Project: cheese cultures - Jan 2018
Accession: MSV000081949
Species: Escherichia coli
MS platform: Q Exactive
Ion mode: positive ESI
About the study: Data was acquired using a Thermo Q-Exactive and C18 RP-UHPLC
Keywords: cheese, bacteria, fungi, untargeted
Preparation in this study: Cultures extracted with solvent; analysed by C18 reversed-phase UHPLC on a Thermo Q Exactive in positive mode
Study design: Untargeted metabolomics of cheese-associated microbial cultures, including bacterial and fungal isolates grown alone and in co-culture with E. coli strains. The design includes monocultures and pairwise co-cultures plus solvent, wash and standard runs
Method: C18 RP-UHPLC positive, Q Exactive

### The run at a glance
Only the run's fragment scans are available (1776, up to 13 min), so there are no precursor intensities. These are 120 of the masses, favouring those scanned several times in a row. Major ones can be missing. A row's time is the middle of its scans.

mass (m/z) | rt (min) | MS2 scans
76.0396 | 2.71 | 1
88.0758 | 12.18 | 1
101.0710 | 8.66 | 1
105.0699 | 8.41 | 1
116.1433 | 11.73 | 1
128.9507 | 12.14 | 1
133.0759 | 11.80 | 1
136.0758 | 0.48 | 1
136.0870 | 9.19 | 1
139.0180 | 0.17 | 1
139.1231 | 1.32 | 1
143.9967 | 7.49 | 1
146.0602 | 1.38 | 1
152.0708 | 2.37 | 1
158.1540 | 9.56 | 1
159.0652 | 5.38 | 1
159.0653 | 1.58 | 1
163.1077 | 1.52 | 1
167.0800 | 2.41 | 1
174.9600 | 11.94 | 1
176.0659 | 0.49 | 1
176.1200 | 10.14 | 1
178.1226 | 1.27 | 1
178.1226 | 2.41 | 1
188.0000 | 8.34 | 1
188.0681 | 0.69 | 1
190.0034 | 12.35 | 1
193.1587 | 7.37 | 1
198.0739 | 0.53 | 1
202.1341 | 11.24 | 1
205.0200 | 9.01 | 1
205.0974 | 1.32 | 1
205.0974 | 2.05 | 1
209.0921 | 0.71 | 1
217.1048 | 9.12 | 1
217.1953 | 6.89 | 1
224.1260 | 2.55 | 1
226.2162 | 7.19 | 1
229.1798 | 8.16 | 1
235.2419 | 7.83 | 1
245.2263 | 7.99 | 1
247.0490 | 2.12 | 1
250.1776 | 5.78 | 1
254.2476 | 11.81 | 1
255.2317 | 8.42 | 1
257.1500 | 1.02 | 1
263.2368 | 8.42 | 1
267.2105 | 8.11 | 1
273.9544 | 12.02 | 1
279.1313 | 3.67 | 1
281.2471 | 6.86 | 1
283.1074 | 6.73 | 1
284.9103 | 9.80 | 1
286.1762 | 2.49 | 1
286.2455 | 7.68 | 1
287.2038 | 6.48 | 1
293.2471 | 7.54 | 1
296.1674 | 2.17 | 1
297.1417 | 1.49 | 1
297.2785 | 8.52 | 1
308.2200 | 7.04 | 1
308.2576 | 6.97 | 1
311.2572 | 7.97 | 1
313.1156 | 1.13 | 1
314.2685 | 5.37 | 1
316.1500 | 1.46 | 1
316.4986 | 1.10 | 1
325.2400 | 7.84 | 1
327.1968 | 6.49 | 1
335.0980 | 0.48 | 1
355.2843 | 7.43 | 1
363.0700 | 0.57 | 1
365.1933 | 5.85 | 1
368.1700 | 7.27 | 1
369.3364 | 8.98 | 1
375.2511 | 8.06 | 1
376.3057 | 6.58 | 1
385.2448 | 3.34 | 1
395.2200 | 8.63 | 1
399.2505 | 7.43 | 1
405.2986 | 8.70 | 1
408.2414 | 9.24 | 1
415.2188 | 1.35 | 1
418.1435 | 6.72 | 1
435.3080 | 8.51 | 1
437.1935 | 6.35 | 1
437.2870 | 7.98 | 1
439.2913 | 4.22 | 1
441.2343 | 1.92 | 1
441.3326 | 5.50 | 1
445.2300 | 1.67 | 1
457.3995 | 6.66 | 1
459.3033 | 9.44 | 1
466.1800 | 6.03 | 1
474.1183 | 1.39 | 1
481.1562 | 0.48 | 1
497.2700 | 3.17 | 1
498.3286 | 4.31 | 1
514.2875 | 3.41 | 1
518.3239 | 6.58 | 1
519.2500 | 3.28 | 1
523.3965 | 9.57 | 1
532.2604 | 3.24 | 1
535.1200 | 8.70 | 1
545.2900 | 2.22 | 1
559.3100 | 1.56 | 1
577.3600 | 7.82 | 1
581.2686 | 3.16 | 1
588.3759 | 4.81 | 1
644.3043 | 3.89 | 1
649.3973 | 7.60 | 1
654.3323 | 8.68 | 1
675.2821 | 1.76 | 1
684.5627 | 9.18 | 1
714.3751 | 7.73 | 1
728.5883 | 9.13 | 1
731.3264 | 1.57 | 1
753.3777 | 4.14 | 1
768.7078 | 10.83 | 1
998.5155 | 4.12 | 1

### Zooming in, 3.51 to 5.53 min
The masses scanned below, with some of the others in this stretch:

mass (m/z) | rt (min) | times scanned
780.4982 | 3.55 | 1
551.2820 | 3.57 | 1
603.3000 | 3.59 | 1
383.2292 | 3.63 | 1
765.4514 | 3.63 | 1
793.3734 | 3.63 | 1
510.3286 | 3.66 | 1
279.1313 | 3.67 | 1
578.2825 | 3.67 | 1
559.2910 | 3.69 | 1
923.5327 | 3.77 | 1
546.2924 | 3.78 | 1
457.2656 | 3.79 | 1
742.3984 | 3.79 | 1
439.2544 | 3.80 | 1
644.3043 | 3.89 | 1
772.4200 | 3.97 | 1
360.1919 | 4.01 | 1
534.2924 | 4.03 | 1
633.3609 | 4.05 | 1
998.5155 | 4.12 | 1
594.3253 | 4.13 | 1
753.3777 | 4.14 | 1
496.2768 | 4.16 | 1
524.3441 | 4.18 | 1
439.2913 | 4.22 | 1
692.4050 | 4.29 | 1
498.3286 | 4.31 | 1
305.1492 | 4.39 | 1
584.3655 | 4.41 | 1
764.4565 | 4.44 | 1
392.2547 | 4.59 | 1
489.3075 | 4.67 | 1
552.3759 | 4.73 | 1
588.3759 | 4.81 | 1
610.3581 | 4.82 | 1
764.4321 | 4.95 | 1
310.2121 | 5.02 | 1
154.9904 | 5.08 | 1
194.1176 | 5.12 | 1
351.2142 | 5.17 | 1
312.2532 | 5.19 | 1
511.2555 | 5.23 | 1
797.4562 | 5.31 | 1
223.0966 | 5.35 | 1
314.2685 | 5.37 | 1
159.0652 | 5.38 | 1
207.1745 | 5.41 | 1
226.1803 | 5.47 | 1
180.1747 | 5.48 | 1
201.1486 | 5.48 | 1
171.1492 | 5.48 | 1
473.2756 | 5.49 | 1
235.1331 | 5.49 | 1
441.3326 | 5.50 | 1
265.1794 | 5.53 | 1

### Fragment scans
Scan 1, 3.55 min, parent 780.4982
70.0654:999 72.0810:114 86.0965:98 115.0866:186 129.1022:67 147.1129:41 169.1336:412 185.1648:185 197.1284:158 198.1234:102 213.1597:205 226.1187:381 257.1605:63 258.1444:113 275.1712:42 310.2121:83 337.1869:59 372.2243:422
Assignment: [M+H]+ of C37H65N9O9; a weak lead is CC(C)CC(NC(=O)C(N)C(C)C)C(=O)N1CCCC1C(=O)NC(C(=O)N1CCCC1C(=O)NC(CCC(N)=O)C(=O)NC(CCCCN)C(=O)O)C(C)C or something close to it. (p = 0.51).
Peak formulas, by exact mass:
m/z 310.2121 C16H28N3O3+
m/z 275.1712 C11H23N4O4+
m/z 258.1444 C11H20N3O4+
m/z 257.1605 C11H21N4O3+
m/z 226.1187 C10H16N3O3+
m/z 213.1597 C11H21N2O2+
m/z 198.1234 C9H16N3O2+
m/z 197.1284 C10H17N2O2+
m/z 185.1648 C10H21N2O+
m/z 169.1336 C9H17N2O+
m/z 147.1129 C6H15N2O2+
m/z 129.1022 C6H13N2O+
m/z 115.0866 C5H11N2O+
m/z 86.0965 C5H12N+
m/z 72.0810 C4H10N+
m/z 70.0654 C4H8N+
Ranked candidates for C37H65N9O9 [M+H]+:
14% CC(C)CC(NC(=O)C(N)C(C)C)C(=O)N1CCCC1C(=O)NC(C(=O)N1CCCC1C(=O)NC(CCC(N)=O)C(=O)NC(CCCCN)C(=O)O)C(C)C
86% not listed

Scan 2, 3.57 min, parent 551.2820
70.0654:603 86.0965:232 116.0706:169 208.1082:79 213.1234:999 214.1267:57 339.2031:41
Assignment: Ion formula probably C25H39N6O8+. Another ion of the same compound would help confirm this. (p = 0.88).
Peak formulas, by exact mass:
m/z 339.2031 C16H27N4O4+
m/z 213.1234 C10H17N2O3+
m/z 208.1082 C10H14N3O2+
m/z 116.0706 C5H10NO2+
m/z 86.0965 C5H12N+
m/z 70.0654 C4H8N+

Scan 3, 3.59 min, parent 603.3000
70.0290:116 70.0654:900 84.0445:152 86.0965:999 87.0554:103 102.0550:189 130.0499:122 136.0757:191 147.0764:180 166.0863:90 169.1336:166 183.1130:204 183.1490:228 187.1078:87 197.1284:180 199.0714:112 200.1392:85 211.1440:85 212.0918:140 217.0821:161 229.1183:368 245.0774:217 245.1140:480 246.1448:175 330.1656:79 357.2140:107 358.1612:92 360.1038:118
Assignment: Small ions: 169.1336 C9H17N2O+, 147.0764 C5H11N2O3+, 136.0757 C8H10NO+, 130.0499 C5H8NO3+, 102.0550 C4H8NO2+, 87.0554 C3H7N2O+, 86.0965 C5H12N+, 84.0445 C4H6NO+, 70.0654 C4H8N+, 70.0290 C3H4NO+. Often a marker: 136.0757 (tyrosine immonium), 86.0965 (leucine or isoleucine immonium), 84.0445 (glutamate or glutamine fragment); isomers are possible.

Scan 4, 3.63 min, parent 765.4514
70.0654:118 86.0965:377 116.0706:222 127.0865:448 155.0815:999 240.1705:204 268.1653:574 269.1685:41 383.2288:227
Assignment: Ion formula probably C36H61N8O10+. Another ion of the same compound would help confirm this. (p = 0.65).
Peak formulas, by exact mass:
m/z 268.1653 C13H22N3O3+
m/z 240.1705 C12H22N3O2+
m/z 155.0815 C7H11N2O2+
m/z 127.0865 C6H11N2O+
m/z 116.0706 C5H10NO2+
m/z 86.0965 C5H12N+
m/z 70.0654 C4H8N+

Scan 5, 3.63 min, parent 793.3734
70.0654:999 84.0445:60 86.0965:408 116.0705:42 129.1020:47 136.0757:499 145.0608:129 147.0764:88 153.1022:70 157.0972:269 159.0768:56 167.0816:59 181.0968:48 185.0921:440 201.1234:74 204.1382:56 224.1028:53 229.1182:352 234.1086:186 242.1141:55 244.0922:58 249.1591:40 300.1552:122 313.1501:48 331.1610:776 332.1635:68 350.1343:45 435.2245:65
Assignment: Small ions: 167.0816 C8H11N2O2+, 159.0768 C6H11N2O3+, 157.0972 C7H13N2O2+, 153.1022 C8H13N2O+, 147.0764 C5H11N2O3+, 145.0608 C5H9N2O3+, 136.0757 C8H10NO+, 86.0965 C5H12N+, 84.0445 C4H6NO+, 70.0654 C4H8N+. Often a marker: 136.0757 (tyrosine immonium), 86.0965 (leucine or isoleucine immonium), 70.0654 (proline immonium); isomers are possible.

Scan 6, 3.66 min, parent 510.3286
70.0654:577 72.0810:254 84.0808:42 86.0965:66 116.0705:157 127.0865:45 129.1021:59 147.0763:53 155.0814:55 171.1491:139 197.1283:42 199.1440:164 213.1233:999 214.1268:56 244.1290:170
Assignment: Likely CC(C)C(N)C(=O)NC(C(=O)NC(C(=O)N1CCCC1C(=O)N1CCCC1C(=O)O)C(C)C)C(C)C or a close isomer (C25H43N5O6, [M+H]+). (p = 0.77).
Peak formulas, by exact mass:
m/z 244.1290 C10H18N3O4+
m/z 213.1233 C10H17N2O3+
m/z 199.1440 C10H19N2O2+
m/z 197.1283 C10H17N2O2+
m/z 171.1491 C9H19N2O+
m/z 155.0814 C7H11N2O2+
m/z 147.0763 C5H11N2O3+
m/z 129.1021 C6H13N2O+
m/z 127.0865 C6H11N2O+
m/z 116.0705 C5H10NO2+
m/z 86.0965 C5H12N+
m/z 84.0808 C5H10N+
m/z 72.0810 C4H10N+
m/z 70.0654 C4H8N+

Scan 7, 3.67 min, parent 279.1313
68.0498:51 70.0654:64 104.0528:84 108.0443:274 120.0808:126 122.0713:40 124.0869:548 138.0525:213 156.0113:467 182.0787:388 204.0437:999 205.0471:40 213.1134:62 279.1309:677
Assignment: Ion C12H20N2NaO4+, likely [M+Na]+ of C12H20N2O4; structure open. (p = 0.92). Likely class: Carboxylic acids and derivatives. A better scan would help confirm this.
Peak formulas, by exact mass:
m/z 279.1309 C12H20N2NaO4+ (precursor)
m/z 182.0787 C7H13NNaO3+
m/z 138.0525 C5H9NNaO2+
m/z 120.0808 C8H10N+
m/z 108.0443 C6H6NO+
m/z 70.0654 C4H8N+
m/z 68.0498 C4H6N+
Ranked candidates for C12H20N2O4 [M+Na]+:
24% CC(=O)NC(C(=O)N1CCCC1C(=O)O)C(C)C
76% not listed

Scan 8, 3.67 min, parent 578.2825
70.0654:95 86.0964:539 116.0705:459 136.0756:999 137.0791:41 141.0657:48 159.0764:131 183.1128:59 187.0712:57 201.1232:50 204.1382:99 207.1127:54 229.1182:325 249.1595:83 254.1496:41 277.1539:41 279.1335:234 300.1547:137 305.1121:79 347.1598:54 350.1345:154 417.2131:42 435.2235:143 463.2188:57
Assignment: [M+H]+ of C27H39N5O9; a weak lead is CC(C)CC(NC(=O)C(CC(=O)O)NC(=O)C(N)Cc1ccc(O)cc1)C(=O)NC(C)C(=O)N1CCCC1C(=O)O or something close to it. (p = 0.52). Likely class: Polypeptides.
Peak formulas, by exact mass:
m/z 463.2188 C22H31N4O7+
m/z 435.2235 C21H31N4O6+
m/z 350.1345 C16H20N3O6+
m/z 347.1598 C18H23N2O5+
m/z 300.1547 C13H22N3O5+
m/z 279.1335 C14H19N2O4+
m/z 277.1539 C15H21N2O3+
m/z 254.1496 C12H20N3O3+
m/z 249.1595 C14H21N2O2+
m/z 229.1182 C10H17N2O4+
m/z 207.1127 C11H15N2O2+
m/z 204.1382 C13H18NO+
m/z 201.1232 C9H17N2O3+
m/z 187.0712 C7H11N2O4+
m/z 183.1128 C9H15N2O2+
m/z 159.0764 C6H11N2O3+
m/z 141.0657 C6H9N2O2+
m/z 136.0756 C8H10NO+
m/z 116.0705 C5H10NO2+
m/z 86.0964 C5H12N+
m/z 70.0654 C4H8N+

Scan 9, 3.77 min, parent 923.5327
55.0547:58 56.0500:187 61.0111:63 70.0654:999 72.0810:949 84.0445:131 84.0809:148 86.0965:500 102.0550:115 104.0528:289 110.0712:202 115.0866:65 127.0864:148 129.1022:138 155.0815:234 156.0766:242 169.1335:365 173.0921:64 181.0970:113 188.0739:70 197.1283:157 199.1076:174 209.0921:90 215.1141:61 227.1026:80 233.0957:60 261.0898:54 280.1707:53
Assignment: Small ions: 173.0921 C7H13N2O3+, 169.1335 C9H17N2O+, 156.0766 C6H10N3O2+, 155.0815 C7H11N2O2+, 129.1022 C6H13N2O+, 127.0864 C6H11N2O+, 115.0866 C5H11N2O+, 110.0712 C5H8N3+, 102.0550 C4H8NO2+, 86.0965 C5H12N+, 84.0809 C5H10N+, 84.0445 C4H6NO+, 72.0810 C4H10N+, 70.0654 C4H8N+, 56.0500 C3H6N+, 55.0547 C4H7+. Often a marker: 110.0712 (histidine immonium), 86.0965 (leucine or isoleucine immonium), 70.0654 (proline immonium); isomers are possible.

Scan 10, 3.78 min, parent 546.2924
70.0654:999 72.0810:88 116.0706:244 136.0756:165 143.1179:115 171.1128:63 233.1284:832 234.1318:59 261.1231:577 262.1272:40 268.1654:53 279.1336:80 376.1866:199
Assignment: [M+H]+ of C27H39N5O7; a weak lead is CC(N)C(=O)NC(C(=O)N1CCCC1C(=O)NC(Cc1ccc(O)cc1)C(=O)N1CCCC1C(=O)O)C(C)C or something close to it. (p = 0.57). Likely class: Polypeptides.
Peak formulas, by exact mass:
m/z 376.1866 C19H26N3O5+
m/z 279.1336 C14H19N2O4+
m/z 268.1654 C13H22N3O3+
m/z 261.1231 C14H17N2O3+
m/z 233.1284 C13H17N2O2+
m/z 171.1128 C8H15N2O2+
m/z 143.1179 C7H15N2O+
m/z 136.0756 C8H10NO+
m/z 116.0706 C5H10NO2+
m/z 72.0810 C4H10N+
m/z 70.0654 C4H8N+

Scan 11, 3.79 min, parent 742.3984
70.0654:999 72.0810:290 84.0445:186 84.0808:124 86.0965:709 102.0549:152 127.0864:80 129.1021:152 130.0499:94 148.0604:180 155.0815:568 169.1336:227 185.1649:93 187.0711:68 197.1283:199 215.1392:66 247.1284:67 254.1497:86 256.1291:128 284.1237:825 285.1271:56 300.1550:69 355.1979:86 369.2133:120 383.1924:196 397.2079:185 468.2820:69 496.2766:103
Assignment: [M+H]+ of C33H55N7O12; a weak lead is CCC(C)C(NC(=O)C(CCC(=O)O)NC(=O)CNC(=O)C1CCCN1C(=O)C(N)C(C)C)C(=O)NC(C(=O)NC(CCC(=O)O)C(=O)O)C(C)C or something close to it. (p = 0.51).
Peak formulas, by exact mass:
m/z 300.1550 C13H22N3O5+
m/z 284.1237 C12H18N3O5+
m/z 256.1291 C11H18N3O4+
m/z 254.1497 C12H20N3O3+
m/z 247.1284 C10H19N2O5+
m/z 215.1392 C10H19N2O3+
m/z 197.1283 C10H17N2O2+
m/z 187.0711 C7H11N2O4+
m/z 185.1649 C10H21N2O+
m/z 169.1336 C9H17N2O+
m/z 155.0815 C7H11N2O2+
m/z 148.0604 C5H10NO4+
m/z 130.0499 C5H8NO3+
m/z 129.1021 C6H13N2O+
m/z 127.0864 C6H11N2O+
m/z 102.0549 C4H8NO2+
m/z 86.0965 C5H12N+
m/z 84.0808 C5H10N+
m/z 84.0445 C4H6NO+
m/z 72.0810 C4H10N+
m/z 70.0654 C4H8N+
Ranked candidates for C33H55N7O12 [M+H]+:
43% CCC(C)C(NC(=O)C(CCC(=O)O)NC(=O)CNC(=O)C1CCCN1C(=O)C(N)C(C)C)C(=O)NC(C(=O)NC(CCC(=O)O)C(=O)O)C(C)C
3% CC(C)CC(NC(=O)C(CCC(=O)O)NC(=O)CNC(=O)C1CCCN1C(=O)C(N)C(C)C)C(=O)NC(C(=O)NC(CCC(=O)O)C(=O)O)C(C)C (in silico)
54% not listed

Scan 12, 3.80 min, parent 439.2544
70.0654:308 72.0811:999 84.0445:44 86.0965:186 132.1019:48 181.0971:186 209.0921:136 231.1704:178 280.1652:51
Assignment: Small ions: 86.0965 C5H12N+, 72.0811 C4H10N+, 70.0654 C4H8N+. Often a marker: 86.0965 (leucine or isoleucine immonium), 70.0654 (proline immonium); isomers are possible. Ranked ion formulas (unconfirmed): C21H35N4O6+, score 0.18.

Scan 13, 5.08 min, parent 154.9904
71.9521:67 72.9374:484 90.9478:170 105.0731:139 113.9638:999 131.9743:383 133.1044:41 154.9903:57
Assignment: Reads as inorganic or metal-containing ion. (p = 0.80)

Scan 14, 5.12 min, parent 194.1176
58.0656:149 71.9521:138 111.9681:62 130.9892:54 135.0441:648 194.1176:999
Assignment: Ion C11H16NO2+, likely [M]+ of C11H16NO2; structure open. (p = 0.80).
Peak formulas, by exact mass:
m/z 194.1176 C11H16NO2+ (precursor)
m/z 135.0441 C8H7O2+
m/z 58.0656 C3H8N+
Ranked candidates for C11H16NO2 [M]+:
48% (4-carboxyphenyl)methyl-trimethylazanium, C[N+](C)(C)Cc1ccc(C(=O)O)cc1
3% (3-carboxyphenyl)methyl-trimethylazanium, C[N+](C)(C)Cc1cccc(C(=O)O)c1
49% not listed

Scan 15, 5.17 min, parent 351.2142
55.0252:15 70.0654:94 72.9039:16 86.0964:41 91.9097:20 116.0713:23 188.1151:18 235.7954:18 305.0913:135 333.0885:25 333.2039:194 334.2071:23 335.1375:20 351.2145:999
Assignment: Precursor loses H2O to 333.2039. Small ions: 116.0713 C5H10NO2+, 86.0964 C5H12N+, 70.0654 C4H8N+. Often a marker: 86.0964 (leucine or isoleucine immonium), 70.0654 (proline immonium); isomers are possible.

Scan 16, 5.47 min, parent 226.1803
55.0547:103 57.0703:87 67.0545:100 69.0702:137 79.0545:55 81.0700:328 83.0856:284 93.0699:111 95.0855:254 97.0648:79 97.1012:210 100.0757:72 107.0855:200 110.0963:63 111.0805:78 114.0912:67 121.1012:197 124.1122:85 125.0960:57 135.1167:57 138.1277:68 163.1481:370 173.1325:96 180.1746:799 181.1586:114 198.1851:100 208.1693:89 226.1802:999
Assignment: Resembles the [M+H-H2O]+ spectrum of FA 13:1;O2 (m/z 227.1642); the precursor differs by +HN -O. That gives C13H24NO2+. Likely change: O replaced by NH (such as acid to amide). The formula is firmer than the structure.
Peak formulas, by exact mass:
m/z 226.1802 C13H24NO2+ (precursor)
m/z 181.1586 C12H21O+
m/z 180.1746 C12H22N+
m/z 163.1481 C12H19+
m/z 138.1277 C9H16N+
m/z 135.1167 C10H15+
m/z 125.0960 C8H13O+
m/z 124.1122 C8H14N+
m/z 121.1012 C9H13+
m/z 114.0912 C6H12NO+
m/z 111.0805 C7H11O+
m/z 110.0963 C7H12N+
m/z 107.0855 C8H11+
m/z 100.0757 C5H10NO+
m/z 97.1012 C7H13+
m/z 97.0648 C6H9O+
m/z 95.0855 C7H11+
m/z 93.0699 C7H9+
m/z 83.0856 C6H11+
m/z 81.0700 C6H9+
m/z 79.0545 C6H7+
m/z 69.0702 C5H9+
m/z 67.0545 C5H7+
m/z 57.0703 C4H9+
m/z 55.0547 C4H7+

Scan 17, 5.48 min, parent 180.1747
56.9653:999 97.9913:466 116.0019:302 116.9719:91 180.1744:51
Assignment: Ion formula C12H22N+; adduct and structure open. Possibly formed in the source. Much of the strong signal is not assigned to this ion.

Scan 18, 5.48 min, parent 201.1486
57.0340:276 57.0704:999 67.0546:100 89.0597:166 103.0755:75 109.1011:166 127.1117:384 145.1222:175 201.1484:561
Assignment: Ion formula C11H21O3+; adduct and structure open. (p = 1.00).
Peak formulas, by exact mass:
m/z 201.1484 C11H21O3+ (precursor)
m/z 145.1222 C8H17O2+
m/z 127.1117 C8H15O+
m/z 109.1011 C8H13+
m/z 103.0755 C5H11O2+
m/z 67.0546 C5H7+
m/z 57.0704 C4H9+
m/z 57.0340 C3H5O+

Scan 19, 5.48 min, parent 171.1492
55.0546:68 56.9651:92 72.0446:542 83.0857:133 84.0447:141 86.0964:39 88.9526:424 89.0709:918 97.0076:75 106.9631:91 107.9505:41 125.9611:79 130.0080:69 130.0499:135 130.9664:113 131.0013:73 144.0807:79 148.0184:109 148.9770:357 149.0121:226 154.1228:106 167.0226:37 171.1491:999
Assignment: Ion formula C9H19N2O+; adduct and structure open. (p = 0.96).
Peak formulas, by exact mass:
m/z 171.1491 C9H19N2O+ (precursor)
m/z 154.1228 C9H16NO+
m/z 89.0709 C3H9N2O+
m/z 86.0964 C5H12N+
m/z 84.0447 C4H6NO+
m/z 83.0857 C6H11+
m/z 72.0446 C3H6NO+
m/z 55.0546 C4H7+
Ranked candidates for C9H18N2O [M+H]+:
37% 3-Cyclohexyl-1,1-dimethylurea, CN(C)C(=O)NC1CCCCC1
63% not listed

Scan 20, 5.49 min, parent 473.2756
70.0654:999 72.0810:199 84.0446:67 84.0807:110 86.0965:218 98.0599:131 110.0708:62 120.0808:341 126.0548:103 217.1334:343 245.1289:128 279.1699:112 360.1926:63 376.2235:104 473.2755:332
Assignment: Ion C25H37N4O5+, likely [M+H]+ of C25H36N4O5; structure open. (p = 0.97). Likely class: Polypeptides.
Peak formulas, by exact mass:
m/z 473.2755 C25H37N4O5+ (precursor)
m/z 376.2235 C20H30N3O4+
m/z 360.1926 C19H26N3O4+
m/z 279.1699 C15H23N2O3+
m/z 245.1289 C14H17N2O2+
m/z 217.1334 C13H17N2O+
m/z 126.0548 C6H8NO2+
m/z 120.0808 C8H10N+
m/z 110.0708 C5H8N3+
m/z 98.0599 C5H8NO+
m/z 86.0965 C5H12N+
m/z 84.0807 C5H10N+
m/z 84.0446 C4H6NO+
m/z 72.0810 C4H10N+
m/z 70.0654 C4H8N+
Ranked candidates for C25H36N4O5 [M+H]+:
16% CC(C)CC(NC(=O)C(Cc1ccccc1)NC(=O)C1CCCN1C(=O)C1CCCN1)C(=O)O (in silico)
7% CCC(C)C(NC(=O)C(Cc1ccccc1)NC(=O)C1CCCN1C(=O)C1CCCN1)C(=O)O (in silico)
77% not listed

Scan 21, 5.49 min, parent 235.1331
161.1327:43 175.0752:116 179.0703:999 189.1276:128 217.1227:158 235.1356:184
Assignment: Ion formula C14H19O3+; adduct and structure open. (p = 1.00).
Peak formulas, by exact mass:
m/z 235.1356 C14H19O3+ (precursor)
m/z 217.1227 C14H17O2+
m/z 189.1276 C13H17O+
m/z 179.0703 C10H11O3+
m/z 175.0752 C11H11O2+
m/z 161.1327 C12H17+

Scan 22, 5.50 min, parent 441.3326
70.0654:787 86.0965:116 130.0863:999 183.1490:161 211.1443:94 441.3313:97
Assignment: Ranked ion formulas (unconfirmed): C24H45N2O5+, score 0.89. If C24H45N2O5+: peaks explained: 211.1443 C11H19N2O2+, 183.1490 C10H19N2O+, 130.0863 C6H12NO2+, 86.0965 C5H12N+, 70.0654 C4H8N+.

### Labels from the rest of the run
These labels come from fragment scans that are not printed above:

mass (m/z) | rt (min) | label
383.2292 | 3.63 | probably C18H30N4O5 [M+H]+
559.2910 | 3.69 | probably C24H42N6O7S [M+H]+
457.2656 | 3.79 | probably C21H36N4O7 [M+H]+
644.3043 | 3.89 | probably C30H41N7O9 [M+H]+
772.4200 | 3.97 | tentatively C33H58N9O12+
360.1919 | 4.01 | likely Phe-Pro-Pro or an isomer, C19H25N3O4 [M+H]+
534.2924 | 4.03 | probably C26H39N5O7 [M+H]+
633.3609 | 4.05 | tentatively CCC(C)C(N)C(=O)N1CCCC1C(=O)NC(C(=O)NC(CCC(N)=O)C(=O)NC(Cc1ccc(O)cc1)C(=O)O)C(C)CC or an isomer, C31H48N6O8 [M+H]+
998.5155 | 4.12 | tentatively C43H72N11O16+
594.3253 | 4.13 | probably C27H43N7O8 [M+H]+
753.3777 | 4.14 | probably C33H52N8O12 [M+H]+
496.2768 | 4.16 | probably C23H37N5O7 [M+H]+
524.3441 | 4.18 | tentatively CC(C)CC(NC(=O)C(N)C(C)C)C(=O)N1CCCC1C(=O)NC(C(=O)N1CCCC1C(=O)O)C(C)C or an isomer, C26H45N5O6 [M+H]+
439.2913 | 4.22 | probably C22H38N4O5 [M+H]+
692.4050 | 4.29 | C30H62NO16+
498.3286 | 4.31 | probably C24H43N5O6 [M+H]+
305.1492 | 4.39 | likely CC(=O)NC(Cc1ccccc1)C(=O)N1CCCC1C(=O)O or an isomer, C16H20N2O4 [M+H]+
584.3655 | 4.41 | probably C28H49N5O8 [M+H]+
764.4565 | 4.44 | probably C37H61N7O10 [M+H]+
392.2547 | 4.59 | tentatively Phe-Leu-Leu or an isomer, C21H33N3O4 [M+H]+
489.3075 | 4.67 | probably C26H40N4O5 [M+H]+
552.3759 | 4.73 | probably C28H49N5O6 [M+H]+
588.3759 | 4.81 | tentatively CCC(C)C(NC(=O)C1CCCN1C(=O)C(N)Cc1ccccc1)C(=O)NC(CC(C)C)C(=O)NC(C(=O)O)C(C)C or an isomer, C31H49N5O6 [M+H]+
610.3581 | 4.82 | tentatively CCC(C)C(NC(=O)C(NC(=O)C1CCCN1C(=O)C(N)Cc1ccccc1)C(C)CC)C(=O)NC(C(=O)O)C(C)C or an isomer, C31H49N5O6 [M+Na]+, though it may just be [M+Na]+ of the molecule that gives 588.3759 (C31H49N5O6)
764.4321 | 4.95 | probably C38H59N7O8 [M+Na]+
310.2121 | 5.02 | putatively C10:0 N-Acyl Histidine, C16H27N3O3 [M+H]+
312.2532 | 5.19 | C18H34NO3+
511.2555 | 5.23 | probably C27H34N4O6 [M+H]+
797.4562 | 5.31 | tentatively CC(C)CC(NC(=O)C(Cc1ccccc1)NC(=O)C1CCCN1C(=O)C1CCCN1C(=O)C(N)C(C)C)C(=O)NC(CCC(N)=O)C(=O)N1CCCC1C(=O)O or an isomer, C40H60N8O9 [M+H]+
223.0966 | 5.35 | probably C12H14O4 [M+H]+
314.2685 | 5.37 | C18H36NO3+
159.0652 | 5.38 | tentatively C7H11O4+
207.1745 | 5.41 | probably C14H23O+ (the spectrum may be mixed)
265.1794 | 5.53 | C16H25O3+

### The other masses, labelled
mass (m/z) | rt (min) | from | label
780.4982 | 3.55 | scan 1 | tentatively CC(C)CC(NC(=O)C(N)C(C)C)C(=O)N1CCCC1C(=O)NC(C(=O)N1CCCC1C(=O)NC(CCC(N)=O)C(=O)NC(CCCCN)C(=O)O)C(C)C or an isomer, C37H65N9O9 [M+H]+
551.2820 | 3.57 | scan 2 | tentatively C25H39N6O8+
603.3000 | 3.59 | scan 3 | not assigned
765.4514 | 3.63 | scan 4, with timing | probably [2M+H]+ of the molecule that gives 383.2292 (C18H30N4O5)
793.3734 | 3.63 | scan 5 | not assigned
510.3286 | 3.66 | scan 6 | likely CC(C)C(N)C(=O)NC(C(=O)NC(C(=O)N1CCCC1C(=O)N1CCCC1C(=O)O)C(C)C)C(C)C or an isomer, C25H43N5O6 [M+H]+
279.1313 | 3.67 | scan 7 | probably C12H20N2O4 [M+Na]+
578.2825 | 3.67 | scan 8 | tentatively CC(C)CC(NC(=O)C(CC(=O)O)NC(=O)C(N)Cc1ccc(O)cc1)C(=O)NC(C)C(=O)N1CCCC1C(=O)O or an isomer, C27H39N5O9 [M+H]+
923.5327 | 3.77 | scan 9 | not assigned
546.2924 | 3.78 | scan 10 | tentatively CC(N)C(=O)NC(C(=O)N1CCCC1C(=O)NC(Cc1ccc(O)cc1)C(=O)N1CCCC1C(=O)O)C(C)C or an isomer, C27H39N5O7 [M+H]+
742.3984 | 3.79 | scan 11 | tentatively CCC(C)C(NC(=O)C(CCC(=O)O)NC(=O)CNC(=O)C1CCCN1C(=O)C(N)C(C)C)C(=O)NC(C(=O)NC(CCC(=O)O)C(=O)O)C(C)C or an isomer, C33H55N7O12 [M+H]+
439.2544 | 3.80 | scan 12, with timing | probably [M+H-H2O]+ of the molecule that gives 457.2656 (C21H36N4O7)
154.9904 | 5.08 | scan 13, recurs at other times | probably an inorganic or metal-containing ion (perhaps background, or a peak's tail)
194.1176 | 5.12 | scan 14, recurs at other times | probably C11H16NO2 [M]+ (perhaps background, or a peak's tail)
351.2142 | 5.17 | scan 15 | not assigned
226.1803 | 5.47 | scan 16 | C13H24NO2+
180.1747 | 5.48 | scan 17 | probably C12H22N+ (the spectrum may be mixed)
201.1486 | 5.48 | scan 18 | C11H21O3+
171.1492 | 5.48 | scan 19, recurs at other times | C9H19N2O+ (perhaps background, or a peak's tail)
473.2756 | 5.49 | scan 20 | probably C25H36N4O5 [M+H]+
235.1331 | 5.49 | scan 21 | C14H19O3+
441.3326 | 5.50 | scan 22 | not assigned

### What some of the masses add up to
- At 3.63 min, 2 masses probably come from one molecule, C18H30N4O5: 383.2292 [M+H]+ and 765.4514 [2M+H]+.
- At 3.79 min, 2 masses probably come from one molecule, C21H36N4O7: 457.2656 [M+H]+ and 439.2544 [M+H-H2O]+.